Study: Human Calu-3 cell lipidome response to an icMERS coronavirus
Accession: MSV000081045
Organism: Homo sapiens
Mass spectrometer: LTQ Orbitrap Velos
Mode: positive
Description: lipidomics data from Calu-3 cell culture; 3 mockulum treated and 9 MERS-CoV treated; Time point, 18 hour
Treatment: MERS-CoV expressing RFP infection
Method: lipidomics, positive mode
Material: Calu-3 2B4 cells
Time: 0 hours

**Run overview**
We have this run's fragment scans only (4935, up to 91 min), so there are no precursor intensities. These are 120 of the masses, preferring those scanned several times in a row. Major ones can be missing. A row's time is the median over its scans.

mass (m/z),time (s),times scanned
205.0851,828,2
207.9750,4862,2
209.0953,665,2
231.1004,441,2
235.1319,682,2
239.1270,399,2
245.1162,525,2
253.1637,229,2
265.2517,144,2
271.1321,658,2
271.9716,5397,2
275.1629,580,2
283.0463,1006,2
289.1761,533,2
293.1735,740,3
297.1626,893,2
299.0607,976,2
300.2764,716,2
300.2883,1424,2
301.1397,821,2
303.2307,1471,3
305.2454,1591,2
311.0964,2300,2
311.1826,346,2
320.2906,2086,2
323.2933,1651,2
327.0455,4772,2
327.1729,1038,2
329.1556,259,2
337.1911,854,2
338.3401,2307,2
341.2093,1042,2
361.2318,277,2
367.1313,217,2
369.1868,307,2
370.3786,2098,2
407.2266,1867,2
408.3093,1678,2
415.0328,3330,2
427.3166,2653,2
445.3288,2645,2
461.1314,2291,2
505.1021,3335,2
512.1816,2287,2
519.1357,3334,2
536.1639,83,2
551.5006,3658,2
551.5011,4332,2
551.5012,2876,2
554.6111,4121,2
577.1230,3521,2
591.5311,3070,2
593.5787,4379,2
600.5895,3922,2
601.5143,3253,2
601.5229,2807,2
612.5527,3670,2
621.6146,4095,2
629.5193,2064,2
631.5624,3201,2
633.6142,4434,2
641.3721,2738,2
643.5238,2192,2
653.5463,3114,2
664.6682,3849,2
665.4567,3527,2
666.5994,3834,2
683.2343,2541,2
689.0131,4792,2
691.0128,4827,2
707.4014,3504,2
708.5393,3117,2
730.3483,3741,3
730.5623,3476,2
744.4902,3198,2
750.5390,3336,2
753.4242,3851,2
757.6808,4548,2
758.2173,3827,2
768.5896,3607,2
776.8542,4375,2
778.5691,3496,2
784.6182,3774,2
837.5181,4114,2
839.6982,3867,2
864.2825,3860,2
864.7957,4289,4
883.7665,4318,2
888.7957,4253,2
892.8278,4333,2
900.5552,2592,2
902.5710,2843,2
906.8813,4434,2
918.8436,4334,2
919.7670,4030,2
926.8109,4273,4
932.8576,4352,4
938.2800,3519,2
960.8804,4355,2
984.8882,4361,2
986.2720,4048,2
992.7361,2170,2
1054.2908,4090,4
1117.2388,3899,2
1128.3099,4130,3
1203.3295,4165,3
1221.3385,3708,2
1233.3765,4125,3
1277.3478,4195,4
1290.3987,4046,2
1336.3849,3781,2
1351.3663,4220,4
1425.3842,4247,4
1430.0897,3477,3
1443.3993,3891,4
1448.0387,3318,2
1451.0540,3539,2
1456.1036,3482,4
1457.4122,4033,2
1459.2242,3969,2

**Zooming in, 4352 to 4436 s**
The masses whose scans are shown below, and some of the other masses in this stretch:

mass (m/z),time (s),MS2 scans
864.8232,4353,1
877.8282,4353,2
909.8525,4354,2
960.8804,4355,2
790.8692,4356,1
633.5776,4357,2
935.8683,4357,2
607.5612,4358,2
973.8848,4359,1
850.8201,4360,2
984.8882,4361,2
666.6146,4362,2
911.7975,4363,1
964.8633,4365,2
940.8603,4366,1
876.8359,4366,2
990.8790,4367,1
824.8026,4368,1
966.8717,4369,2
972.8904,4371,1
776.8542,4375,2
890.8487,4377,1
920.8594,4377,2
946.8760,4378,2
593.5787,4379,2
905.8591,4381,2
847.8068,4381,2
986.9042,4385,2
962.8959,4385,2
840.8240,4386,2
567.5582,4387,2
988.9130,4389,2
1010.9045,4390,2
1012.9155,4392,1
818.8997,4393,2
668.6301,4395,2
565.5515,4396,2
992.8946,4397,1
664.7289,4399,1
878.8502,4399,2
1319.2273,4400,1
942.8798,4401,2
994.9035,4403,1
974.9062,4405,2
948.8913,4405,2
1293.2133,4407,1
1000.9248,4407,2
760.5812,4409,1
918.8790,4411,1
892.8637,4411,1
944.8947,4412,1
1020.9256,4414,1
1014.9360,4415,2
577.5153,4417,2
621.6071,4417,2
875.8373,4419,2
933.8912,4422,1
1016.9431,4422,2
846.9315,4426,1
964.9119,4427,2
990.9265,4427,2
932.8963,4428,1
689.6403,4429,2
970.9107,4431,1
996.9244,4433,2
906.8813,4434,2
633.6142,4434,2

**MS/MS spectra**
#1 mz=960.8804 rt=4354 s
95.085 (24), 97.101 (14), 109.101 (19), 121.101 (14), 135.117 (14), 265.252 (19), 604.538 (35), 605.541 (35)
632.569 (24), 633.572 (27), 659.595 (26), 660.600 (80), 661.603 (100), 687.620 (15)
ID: Ion formula C61H116NO6+; adduct and structure open. What was isolated is the M+2 isotope of that ion.

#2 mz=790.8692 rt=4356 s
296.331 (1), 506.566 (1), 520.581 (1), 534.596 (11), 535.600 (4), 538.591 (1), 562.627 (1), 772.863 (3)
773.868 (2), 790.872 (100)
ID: Tentatively N,N-dioctadecyloctadecan-1-amine oxide, CCCCCCCCCCCCCCCCCC[N+]([O-])(CCCCCCCCCCCCCCCCCC)CCCCCCCCCCCCCCCCCC or a related isomer (C54H111NO, [M+H]+). Confidence 0.60.
Peak formulas, by exact mass:
790.872 C54H112NO+ (precursor)
772.863 C54H110N+ loss of H2O
562.627 C39H80N+
538.591 C36H76NO+
534.596 C37H76N+
520.581 C36H74N+
506.566 C35H72N+
296.331 C20H42N+

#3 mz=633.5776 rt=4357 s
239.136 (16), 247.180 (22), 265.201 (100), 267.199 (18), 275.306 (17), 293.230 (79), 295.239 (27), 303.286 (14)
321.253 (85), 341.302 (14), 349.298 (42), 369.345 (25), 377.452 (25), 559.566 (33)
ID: Ion formula probably C41H77O4+. A better scan would help confirm this.

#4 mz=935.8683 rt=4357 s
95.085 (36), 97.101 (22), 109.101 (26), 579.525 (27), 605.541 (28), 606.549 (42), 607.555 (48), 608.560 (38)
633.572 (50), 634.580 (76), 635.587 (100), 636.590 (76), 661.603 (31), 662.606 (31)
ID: Small ions: 109.101 C8H13+, 97.101 C7H13+, 95.085 C7H11+.

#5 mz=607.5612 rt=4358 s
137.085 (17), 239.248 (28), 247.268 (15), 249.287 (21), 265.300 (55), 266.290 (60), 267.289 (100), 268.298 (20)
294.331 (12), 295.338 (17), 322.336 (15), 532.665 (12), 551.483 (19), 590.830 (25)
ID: Ion formula probably C39H75O4+. A better scan would help confirm this.

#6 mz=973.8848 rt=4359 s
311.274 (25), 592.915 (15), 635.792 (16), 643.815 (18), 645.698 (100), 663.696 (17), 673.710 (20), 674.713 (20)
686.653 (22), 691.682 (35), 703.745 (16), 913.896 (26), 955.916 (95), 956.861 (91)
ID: Ion formula probably C61H117N2O6+. This ion alone may not settle the call. Confidence 0.70.
Peak formulas, by exact mass:
956.861 C61H114NO6+ loss of NH3
703.745 C47H95N2O+
674.713 C46H92NO+
645.698 C44H89N2+
311.274 C23H35+

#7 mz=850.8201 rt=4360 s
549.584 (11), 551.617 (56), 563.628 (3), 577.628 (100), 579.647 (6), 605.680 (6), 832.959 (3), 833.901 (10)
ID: Ion formula probably C54H108NO5+. A better scan would help confirm this. Confidence 0.81.
Peak formulas, by exact mass:
577.628 C40H81O+

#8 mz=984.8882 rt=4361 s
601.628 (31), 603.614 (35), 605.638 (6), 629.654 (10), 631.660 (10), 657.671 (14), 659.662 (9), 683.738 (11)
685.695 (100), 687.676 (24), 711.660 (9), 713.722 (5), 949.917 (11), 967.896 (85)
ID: Ion formula probably C63H118NO6+.

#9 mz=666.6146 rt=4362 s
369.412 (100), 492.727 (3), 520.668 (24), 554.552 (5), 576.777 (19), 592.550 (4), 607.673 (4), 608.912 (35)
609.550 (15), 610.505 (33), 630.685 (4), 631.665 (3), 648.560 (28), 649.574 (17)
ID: Likely inorganic or metal-containing ion. Confidence 0.65.

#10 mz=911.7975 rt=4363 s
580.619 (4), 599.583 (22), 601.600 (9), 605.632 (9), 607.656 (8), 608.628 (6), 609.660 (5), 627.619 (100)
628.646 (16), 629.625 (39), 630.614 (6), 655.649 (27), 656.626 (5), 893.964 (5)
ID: Ion formula probably C57H108NaO6+. A better scan would help confirm this.

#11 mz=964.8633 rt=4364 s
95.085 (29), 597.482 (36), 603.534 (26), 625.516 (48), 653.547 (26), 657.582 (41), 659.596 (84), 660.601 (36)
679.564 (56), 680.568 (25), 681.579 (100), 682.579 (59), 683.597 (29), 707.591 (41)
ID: Ion formula probably C63H114NO5+. A better scan would help confirm this. Confidence 0.73.
Peak formulas, by exact mass:
683.597 C45H79O4+
681.579 C45H77O4+
679.564 C45H75O4+
659.596 C43H79O4+
657.582 C43H77O4+
653.547 C43H73O4+
625.516 C41H69O4+
603.534 C39H71O4+
95.085 C7H11+

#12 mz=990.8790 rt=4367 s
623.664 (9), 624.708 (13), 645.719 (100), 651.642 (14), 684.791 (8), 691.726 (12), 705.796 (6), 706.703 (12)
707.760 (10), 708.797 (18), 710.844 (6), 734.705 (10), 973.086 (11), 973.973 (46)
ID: Ion formula probably C65H116NO5+. A better scan would help confirm this.

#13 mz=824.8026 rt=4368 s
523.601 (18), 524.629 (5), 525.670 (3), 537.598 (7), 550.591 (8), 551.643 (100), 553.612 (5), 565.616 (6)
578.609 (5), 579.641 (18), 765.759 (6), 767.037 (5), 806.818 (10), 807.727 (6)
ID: Ion formula probably C52H106NO5+.

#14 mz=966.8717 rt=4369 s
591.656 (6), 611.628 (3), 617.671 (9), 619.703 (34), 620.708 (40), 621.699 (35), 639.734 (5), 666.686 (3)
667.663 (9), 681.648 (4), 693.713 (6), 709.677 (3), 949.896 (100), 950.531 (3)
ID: Ion formula probably C63H114NO5+. What was isolated is the M+2 isotope of that ion.

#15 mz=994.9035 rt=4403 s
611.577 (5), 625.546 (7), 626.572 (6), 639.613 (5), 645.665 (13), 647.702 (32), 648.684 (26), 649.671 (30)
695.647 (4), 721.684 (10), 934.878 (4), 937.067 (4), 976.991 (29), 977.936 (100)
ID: Ion formula probably C65H118NO5+. What was isolated is the M+2 isotope of that ion.

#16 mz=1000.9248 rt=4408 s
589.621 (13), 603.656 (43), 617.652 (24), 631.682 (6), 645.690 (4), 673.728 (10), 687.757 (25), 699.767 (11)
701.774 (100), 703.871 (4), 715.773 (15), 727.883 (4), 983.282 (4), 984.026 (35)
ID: Ion formula C64H122NO6+; adduct and structure open. A better scan would help confirm this.

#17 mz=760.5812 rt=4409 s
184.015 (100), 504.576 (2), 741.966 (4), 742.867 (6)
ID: Probably PC 34:1, C42H82NO8P, as [M+H]+. Confidence 0.74.
Peak formulas, by exact mass:
184.015 C7H7NO3P+

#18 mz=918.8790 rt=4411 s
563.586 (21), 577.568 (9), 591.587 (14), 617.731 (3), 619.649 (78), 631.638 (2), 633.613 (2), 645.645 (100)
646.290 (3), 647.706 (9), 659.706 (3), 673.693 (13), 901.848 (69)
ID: Ion formula probably C59H116NO5+.

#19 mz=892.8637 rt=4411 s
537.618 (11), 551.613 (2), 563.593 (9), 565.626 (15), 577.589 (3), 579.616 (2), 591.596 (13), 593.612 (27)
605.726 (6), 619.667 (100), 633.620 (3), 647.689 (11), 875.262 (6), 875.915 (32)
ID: Ion formula probably C57H114NO5+.

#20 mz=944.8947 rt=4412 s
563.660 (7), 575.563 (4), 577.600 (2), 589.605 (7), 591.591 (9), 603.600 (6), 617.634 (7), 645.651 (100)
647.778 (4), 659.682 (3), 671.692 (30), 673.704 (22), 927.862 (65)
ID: Ion formula probably C61H118NO5+. A better scan would help confirm this. Confidence 0.76.
Peak formulas, by exact mass:
645.651 C44H85O2+

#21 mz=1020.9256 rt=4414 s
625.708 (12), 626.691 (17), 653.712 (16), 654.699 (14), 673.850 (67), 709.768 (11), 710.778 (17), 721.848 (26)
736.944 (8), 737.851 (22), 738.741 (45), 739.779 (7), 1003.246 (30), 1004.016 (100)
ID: Ion formula probably C67H122NO5+. A better scan would help confirm this.

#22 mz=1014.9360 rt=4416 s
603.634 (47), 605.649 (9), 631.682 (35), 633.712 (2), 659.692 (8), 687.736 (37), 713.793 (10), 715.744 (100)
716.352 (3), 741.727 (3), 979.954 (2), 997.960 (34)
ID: Ion formula probably C65H124NO6+.

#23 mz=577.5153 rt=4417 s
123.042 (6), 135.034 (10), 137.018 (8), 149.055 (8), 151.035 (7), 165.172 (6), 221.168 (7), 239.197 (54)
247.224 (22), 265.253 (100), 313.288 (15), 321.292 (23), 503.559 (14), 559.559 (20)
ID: Ion formula probably C37H69O4+.

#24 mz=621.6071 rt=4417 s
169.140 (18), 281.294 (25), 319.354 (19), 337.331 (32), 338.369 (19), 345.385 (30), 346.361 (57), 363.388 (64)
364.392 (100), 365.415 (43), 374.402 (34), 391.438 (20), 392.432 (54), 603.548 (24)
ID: Not annotated.

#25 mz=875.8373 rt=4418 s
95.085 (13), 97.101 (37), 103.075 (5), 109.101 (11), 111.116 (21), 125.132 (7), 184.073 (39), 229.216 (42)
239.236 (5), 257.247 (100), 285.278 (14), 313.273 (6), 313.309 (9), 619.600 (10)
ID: Small ions: 125.132 C9H17+, 111.116 C8H15+, 109.101 C8H13+, 97.101 C7H13+, 95.085 C7H11+.

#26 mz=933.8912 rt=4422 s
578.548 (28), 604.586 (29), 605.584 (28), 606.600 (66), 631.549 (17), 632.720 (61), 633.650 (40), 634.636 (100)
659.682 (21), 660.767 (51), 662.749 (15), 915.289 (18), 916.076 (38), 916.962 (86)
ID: Ion formula probably C59H117N2O5+. A better scan would help confirm this.

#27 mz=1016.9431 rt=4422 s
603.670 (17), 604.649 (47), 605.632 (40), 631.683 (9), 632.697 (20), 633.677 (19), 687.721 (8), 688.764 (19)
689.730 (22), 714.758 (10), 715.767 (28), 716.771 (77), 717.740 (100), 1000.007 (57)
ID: Ion formula probably C65H124NO6+. What was isolated is the M+2 isotope of that ion.

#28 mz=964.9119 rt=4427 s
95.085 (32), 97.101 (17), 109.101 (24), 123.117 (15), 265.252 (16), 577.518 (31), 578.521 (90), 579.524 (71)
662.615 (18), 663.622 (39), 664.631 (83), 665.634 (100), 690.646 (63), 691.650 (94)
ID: Ion formula probably C61H120NO6+. What was isolated is the M+2 isotope of that ion.

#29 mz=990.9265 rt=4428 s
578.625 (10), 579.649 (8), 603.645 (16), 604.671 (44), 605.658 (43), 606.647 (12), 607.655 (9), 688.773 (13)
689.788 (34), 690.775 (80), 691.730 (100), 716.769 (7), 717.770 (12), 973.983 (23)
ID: Ion formula probably C63H122NO6+.

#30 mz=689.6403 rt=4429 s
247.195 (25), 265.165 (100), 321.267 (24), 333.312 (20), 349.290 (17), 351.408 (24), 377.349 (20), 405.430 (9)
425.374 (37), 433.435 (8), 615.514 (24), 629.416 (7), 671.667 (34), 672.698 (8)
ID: Ion formula probably C45H85O4+. A better scan would help confirm this.

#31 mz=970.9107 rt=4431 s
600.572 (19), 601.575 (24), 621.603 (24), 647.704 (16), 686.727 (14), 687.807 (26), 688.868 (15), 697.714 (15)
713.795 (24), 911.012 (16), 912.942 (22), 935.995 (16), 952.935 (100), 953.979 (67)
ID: Ion formula probably C63H120NO5+. A better scan would help confirm this.

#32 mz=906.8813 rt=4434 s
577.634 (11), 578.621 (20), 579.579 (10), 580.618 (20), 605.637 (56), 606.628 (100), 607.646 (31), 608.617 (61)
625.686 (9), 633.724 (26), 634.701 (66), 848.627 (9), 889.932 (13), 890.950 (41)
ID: Ion formula probably C58H116NO5+.

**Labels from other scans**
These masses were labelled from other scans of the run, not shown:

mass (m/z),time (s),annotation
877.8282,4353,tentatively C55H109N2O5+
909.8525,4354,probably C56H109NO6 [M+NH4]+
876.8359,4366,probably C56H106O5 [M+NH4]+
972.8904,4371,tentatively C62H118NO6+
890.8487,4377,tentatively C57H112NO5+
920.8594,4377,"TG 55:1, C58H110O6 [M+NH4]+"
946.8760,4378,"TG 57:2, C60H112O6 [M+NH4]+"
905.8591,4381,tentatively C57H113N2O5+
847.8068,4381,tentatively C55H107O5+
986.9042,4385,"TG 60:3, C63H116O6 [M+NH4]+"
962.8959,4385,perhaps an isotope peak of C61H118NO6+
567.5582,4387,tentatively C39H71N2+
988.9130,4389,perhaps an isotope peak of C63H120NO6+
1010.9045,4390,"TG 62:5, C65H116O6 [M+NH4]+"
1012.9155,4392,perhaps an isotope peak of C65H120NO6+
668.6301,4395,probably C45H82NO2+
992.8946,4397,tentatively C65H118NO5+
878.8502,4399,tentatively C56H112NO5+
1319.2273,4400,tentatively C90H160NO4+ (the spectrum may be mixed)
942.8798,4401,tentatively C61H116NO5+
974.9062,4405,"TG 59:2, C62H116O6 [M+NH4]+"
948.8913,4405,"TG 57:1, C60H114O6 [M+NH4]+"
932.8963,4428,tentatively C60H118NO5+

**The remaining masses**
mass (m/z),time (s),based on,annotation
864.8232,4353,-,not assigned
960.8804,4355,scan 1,perhaps an isotope peak of C61H116NO6+
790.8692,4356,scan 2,"tentatively N,N-dioctadecyloctadecan-1-amine oxide or an isomer, C54H111NO [M+H]+, usually a lab contaminant"
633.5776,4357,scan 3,tentatively C41H77O4+
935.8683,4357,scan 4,not assigned
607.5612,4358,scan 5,tentatively C39H75O4+
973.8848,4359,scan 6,tentatively C61H117N2O6+
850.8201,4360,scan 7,tentatively C54H108NO5+
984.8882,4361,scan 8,tentatively C63H118NO6+
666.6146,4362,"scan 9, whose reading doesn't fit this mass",not assigned
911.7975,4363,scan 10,tentatively C57H108NaO6+
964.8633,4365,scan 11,tentatively C63H114NO5+
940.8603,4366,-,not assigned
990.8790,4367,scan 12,tentatively C65H116NO5+
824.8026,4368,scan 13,tentatively C52H106NO5+
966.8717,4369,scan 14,perhaps an isotope peak of C63H114NO5+
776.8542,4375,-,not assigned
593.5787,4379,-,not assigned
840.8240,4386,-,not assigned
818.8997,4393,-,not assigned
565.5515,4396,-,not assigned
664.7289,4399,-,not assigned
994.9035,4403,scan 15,perhaps an isotope peak of C65H118NO5+
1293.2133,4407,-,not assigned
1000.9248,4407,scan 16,probably C64H122NO6+
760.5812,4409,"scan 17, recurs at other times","likely PC 34:1, C42H82NO8P [M+H]+ (perhaps background, or a peak's tail)"
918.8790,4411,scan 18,tentatively C59H116NO5+
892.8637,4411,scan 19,tentatively C57H114NO5+
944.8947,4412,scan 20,tentatively C61H118NO5+
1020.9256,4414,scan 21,tentatively C67H122NO5+
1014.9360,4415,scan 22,tentatively C65H124NO6+
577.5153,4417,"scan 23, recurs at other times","tentatively C37H69O4+ (perhaps background, or a peak's tail)"
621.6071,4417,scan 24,not assigned
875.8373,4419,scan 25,not assigned
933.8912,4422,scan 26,tentatively C59H117N2O5+
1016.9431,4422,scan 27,perhaps an isotope peak of C65H124NO6+
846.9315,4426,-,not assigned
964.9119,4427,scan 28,perhaps an isotope peak of C61H120NO6+
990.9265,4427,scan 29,perhaps an isotope peak of C63H122NO6+
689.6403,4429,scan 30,tentatively C45H85O4+
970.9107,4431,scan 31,tentatively C63H120NO5+
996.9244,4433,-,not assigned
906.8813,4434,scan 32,tentatively C58H116NO5+
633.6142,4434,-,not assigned